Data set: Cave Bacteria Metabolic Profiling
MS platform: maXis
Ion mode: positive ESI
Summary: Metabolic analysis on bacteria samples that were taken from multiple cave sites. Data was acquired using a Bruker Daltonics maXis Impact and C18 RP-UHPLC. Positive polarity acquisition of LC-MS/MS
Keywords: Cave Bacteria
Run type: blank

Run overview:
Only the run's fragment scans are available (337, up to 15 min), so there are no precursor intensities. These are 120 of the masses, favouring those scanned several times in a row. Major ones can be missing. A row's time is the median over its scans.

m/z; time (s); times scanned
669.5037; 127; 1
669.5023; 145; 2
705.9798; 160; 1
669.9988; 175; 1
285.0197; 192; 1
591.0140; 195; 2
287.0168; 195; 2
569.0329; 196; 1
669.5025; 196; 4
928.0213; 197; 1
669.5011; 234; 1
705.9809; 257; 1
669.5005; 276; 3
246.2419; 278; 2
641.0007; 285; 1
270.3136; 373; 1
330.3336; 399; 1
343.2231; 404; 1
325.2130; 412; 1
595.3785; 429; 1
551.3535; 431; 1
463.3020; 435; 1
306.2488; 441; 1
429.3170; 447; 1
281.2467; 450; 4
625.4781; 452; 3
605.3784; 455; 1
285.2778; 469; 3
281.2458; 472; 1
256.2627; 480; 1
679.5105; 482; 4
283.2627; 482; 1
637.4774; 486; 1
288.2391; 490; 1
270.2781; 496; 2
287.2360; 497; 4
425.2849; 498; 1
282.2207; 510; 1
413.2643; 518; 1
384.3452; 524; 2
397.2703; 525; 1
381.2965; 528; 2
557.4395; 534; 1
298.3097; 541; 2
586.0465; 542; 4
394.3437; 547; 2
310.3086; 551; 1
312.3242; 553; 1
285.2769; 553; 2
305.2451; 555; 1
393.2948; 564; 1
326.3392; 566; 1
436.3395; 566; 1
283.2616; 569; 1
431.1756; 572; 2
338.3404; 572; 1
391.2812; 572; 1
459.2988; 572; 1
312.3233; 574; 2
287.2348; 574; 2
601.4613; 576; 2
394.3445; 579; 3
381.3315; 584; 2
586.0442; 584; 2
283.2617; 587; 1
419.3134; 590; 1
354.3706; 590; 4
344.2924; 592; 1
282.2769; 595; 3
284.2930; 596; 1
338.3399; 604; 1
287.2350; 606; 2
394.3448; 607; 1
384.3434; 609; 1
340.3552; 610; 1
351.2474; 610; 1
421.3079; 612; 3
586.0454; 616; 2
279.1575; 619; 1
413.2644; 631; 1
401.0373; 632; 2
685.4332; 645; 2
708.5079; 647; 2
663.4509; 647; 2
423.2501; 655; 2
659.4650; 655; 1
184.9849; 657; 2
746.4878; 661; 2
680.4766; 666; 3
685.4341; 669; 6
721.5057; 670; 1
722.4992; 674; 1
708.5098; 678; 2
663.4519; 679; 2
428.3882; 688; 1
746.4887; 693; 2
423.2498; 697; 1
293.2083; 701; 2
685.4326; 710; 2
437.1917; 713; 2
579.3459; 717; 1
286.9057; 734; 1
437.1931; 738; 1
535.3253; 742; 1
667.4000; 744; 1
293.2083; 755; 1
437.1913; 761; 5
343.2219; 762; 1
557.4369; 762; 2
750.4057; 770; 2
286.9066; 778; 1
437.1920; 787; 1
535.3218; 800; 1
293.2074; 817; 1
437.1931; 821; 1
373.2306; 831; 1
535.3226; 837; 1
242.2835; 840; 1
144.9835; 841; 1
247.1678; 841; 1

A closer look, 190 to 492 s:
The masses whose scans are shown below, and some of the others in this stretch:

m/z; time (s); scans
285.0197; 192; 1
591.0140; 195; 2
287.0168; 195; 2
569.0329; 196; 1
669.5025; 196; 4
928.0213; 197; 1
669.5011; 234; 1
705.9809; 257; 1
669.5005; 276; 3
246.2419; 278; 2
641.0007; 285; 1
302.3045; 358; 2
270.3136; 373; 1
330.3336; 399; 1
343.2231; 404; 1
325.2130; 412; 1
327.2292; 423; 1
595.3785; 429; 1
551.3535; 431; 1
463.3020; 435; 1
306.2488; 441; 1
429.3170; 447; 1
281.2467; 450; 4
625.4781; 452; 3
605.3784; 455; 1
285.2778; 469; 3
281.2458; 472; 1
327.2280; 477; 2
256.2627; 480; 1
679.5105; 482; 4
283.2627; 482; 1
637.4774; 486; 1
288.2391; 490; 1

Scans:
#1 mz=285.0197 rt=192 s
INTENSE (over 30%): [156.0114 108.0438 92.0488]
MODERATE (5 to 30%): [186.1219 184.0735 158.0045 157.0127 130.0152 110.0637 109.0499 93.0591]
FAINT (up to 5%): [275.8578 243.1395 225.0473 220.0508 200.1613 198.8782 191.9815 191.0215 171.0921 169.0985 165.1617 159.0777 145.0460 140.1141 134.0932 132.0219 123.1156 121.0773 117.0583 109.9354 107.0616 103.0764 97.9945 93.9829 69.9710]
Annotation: Likely Sulfachloropyridazine, Nc1ccc(S(=O)(=O)Nc2ccc(Cl)nn2)cc1 (C10H9ClN4O2S, [M+H]+). Likely class: Benzene and substituted derivatives.
Peak assignments:
  92.0488: C6H6N+ (piece *c1ccc(N)cc1)
  108.0438: C6H6NO+
  130.0152: C4H5ClN3+ (piece *Nc1ccc(Cl)nn1)
  156.0114: C6H6NO2S+ (piece *S(=O)(=O)c1ccc(N)cc1)
Ranked candidates for C10H9ClN4O2S [M+H]+:
  Sulfachloropyridazine, Nc1ccc(S(=O)(=O)Nc2ccc(Cl)nn2)cc1 (0.85)
  Sulfaclozine, Nc1ccc(S(=O)(=O)Nc2cncc(Cl)n2)cc1 (0.05)
  not listed (0.10)

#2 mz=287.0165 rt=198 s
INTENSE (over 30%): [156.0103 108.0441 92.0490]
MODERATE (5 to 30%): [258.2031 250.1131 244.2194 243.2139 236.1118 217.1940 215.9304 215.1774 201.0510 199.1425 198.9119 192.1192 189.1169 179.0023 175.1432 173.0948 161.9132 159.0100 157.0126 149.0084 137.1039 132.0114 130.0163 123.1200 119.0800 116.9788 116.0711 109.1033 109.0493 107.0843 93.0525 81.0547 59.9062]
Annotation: By mass alone: 119.0800 C4H11N2O2+. No confident formula. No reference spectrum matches.

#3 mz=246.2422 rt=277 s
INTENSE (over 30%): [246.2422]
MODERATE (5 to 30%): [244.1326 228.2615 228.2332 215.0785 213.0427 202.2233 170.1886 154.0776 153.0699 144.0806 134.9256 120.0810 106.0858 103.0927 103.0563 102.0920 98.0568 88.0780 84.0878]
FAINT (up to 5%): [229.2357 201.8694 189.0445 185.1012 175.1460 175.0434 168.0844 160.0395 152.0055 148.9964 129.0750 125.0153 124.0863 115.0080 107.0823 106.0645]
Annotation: Ion formula probably C14H32NO2+.

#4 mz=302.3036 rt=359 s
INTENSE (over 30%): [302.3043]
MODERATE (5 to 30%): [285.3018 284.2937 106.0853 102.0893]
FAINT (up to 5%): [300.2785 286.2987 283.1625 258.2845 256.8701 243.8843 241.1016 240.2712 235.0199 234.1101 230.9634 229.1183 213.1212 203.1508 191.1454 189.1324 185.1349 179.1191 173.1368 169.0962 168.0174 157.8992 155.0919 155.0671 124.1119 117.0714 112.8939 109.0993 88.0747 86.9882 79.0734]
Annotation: Ion formula probably C18H40NO2+.
Peak assignments:
  88.0747: C4H10NO+
  106.0853: C4H12NO2+
  124.1119: C8H14N+
  240.2712: C16H34N+
  284.2937: C18H38NO+
  302.3043: C18H40NO2+ precursor

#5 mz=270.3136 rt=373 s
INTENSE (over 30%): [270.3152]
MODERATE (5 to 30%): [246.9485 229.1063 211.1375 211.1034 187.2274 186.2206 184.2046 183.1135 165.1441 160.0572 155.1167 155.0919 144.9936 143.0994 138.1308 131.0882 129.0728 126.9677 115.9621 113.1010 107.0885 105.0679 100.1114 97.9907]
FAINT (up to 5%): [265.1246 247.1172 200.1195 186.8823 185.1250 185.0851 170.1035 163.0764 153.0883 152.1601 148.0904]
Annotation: Ion formula probably C18H40N+.

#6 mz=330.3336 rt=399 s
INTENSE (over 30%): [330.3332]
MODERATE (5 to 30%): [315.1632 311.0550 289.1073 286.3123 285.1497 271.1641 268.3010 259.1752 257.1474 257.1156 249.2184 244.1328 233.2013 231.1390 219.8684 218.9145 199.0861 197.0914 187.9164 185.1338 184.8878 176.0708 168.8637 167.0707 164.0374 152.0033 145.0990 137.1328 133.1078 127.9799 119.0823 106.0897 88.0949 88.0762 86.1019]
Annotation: Ion formula probably C20H44NO2+. A better scan would help confirm this.

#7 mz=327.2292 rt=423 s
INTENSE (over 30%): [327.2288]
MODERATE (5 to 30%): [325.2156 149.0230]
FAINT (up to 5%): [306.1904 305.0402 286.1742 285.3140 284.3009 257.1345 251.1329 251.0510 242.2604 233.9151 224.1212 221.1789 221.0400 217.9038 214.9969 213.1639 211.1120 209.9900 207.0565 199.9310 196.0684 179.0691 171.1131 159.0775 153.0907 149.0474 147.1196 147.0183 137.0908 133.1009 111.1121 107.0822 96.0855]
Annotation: Ion formula probably C22H31O2+. A better scan would help confirm this.

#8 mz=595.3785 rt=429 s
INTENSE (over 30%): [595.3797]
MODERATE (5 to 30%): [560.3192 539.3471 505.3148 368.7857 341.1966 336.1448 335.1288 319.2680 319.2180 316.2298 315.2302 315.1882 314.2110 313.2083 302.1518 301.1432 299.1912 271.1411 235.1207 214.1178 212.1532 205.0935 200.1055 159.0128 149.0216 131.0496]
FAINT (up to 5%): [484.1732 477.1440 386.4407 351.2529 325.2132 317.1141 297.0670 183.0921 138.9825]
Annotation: [M+Na]+ of C31H56O9; best candidate, uncertain: CCCCCCCCCc1ccc(OCCOCCOCCOCCOCCOCCOCCOCCO)cc1. This ion alone may not settle the call.
Peak assignments:
  131.0496: C9H7O+
  271.1411: C10H23O8+
  335.1288: C12H24NaO9+
  595.3797: C31H56NaO9+ precursor

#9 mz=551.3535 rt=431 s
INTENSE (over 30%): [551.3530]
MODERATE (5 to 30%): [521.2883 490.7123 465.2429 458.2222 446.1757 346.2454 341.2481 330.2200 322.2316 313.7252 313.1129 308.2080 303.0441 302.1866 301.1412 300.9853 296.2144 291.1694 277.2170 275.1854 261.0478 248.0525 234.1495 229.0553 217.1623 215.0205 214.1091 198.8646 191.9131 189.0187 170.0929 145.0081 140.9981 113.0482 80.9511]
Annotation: Ion formula probably C29H52NaO8+. This ion alone may not settle the call.

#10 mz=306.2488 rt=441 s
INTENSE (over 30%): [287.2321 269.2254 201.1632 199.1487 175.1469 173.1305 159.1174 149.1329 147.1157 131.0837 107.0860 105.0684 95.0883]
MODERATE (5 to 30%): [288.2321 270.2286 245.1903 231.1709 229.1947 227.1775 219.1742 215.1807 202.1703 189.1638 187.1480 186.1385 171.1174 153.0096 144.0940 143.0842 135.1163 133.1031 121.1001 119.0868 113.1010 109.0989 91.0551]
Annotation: Ion formula probably C20H33O2+. The selected precursor is its M+1 isotope peak.

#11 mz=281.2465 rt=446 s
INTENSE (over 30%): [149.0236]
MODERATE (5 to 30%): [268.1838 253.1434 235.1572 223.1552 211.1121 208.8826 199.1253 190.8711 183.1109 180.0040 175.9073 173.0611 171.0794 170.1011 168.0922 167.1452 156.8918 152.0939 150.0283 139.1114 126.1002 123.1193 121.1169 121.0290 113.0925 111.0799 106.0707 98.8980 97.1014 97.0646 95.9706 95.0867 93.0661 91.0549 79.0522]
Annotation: Ion formula probably C18H33O2+. A better scan would help confirm this. Much of the strong signal is not assigned to this ion.

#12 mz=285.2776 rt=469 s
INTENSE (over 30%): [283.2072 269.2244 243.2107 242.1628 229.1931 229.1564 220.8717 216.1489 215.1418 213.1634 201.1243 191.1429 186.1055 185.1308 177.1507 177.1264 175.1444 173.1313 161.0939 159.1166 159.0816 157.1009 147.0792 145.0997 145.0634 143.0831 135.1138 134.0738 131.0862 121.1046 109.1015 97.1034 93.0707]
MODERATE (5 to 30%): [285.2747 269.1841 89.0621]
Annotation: Ion formula probably C18H37O2+. A better scan would help confirm this.

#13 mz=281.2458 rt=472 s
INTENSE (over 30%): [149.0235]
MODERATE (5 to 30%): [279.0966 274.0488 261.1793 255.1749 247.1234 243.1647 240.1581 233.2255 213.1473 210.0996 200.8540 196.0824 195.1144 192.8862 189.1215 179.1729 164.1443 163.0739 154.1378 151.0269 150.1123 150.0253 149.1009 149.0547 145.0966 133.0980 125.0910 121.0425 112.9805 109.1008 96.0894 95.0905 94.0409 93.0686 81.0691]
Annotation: Ion formula probably C18H33O2+. A better scan would help confirm this. Much of the strong signal is not assigned to this ion.

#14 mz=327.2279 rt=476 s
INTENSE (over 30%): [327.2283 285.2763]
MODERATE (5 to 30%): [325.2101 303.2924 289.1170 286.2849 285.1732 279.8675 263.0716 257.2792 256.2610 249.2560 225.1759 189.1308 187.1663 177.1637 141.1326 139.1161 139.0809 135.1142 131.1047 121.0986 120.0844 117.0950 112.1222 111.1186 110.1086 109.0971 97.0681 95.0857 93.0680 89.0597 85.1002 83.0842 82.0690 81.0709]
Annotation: Composition C20H32NaO2+; not identified further. This ion alone may not settle the call.

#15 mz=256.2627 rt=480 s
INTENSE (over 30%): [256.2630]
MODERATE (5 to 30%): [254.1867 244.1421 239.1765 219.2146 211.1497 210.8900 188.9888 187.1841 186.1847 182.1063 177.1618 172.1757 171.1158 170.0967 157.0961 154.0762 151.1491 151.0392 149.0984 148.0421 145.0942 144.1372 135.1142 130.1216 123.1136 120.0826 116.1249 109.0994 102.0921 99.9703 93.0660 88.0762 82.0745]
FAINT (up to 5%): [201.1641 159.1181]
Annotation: Ion formula probably C16H34NO+. A better scan would help confirm this.

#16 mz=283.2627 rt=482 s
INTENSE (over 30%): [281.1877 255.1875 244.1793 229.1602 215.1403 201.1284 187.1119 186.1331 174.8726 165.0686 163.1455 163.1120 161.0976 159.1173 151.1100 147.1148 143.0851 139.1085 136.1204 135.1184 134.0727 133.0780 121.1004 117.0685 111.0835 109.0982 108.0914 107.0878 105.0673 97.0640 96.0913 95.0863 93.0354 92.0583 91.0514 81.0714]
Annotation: Composition C18H35O2+; not identified further. Much of the strong signal is not assigned to this ion.

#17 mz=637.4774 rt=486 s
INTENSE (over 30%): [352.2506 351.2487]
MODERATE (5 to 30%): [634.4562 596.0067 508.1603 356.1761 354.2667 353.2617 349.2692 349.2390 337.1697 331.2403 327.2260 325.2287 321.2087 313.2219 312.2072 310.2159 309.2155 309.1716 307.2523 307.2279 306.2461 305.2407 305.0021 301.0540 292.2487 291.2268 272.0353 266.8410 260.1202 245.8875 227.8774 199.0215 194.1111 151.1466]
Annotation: Tentative formulas, best first: C36H65N2O7+ 0.15. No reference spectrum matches.

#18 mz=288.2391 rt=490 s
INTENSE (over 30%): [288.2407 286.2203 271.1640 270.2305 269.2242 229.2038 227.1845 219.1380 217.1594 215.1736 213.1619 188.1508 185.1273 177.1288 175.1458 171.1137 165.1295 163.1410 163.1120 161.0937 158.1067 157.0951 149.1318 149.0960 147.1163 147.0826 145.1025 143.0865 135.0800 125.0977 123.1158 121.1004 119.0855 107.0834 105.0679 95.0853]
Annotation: Ion formula probably C20H31O+. The selected precursor is its M+1 isotope peak.

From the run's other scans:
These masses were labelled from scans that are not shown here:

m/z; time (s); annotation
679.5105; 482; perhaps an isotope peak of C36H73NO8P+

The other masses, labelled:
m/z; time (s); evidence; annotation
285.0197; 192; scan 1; likely Sulfachloropyridazine, C10H9ClN4O2S [M+H]+, often an added standard
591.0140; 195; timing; probably [2M+Na]+ of the molecule that gives 285.0197 (likely Sulfachloropyridazine), often an added standard
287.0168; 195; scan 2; unknown
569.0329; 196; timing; probably [2M+H]+ of the molecule that gives 285.0197 (likely Sulfachloropyridazine), often an added standard
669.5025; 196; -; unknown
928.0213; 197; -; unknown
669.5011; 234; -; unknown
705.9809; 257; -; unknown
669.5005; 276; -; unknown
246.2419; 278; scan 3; tentatively C14H32NO2+
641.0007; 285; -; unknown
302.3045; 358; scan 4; tentatively C18H40NO2+
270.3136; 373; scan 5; tentatively C18H40N+
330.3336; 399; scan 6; tentatively C20H44NO2+
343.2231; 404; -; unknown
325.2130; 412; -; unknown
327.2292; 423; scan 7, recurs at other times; tentatively C22H31O2+ (perhaps background, or a peak's tail)
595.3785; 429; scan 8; tentatively CCCCCCCCCc1ccc(OCCOCCOCCOCCOCCOCCOCCOCCO)cc1, C31H56O9 [M+Na]+, usually a lab contaminant
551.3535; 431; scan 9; tentatively C29H52NaO8+
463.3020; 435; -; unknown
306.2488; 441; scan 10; perhaps an isotope peak of C20H33O2+
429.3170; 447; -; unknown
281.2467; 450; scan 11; tentatively C18H33O2+ (the spectrum may be mixed)
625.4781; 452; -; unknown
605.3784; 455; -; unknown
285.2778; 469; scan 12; tentatively C18H37O2+
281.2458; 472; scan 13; tentatively C18H33O2+ (the spectrum may be mixed)
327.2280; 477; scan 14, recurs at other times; probably C20H32NaO2+ (perhaps background, or a peak's tail)
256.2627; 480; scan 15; tentatively C16H34NO+
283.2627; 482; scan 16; probably C18H35O2+ (the spectrum may be mixed)
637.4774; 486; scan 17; unknown
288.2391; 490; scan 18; perhaps an isotope peak of C20H31O+

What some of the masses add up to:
- At 192 s, 3 masses probably come from one molecule, likely Sulfachloropyridazine (C10H9ClN4O2S), often an added standard: 285.0197 [M+H]+, 569.0329 [2M+H]+ and 591.0140 [2M+Na]+.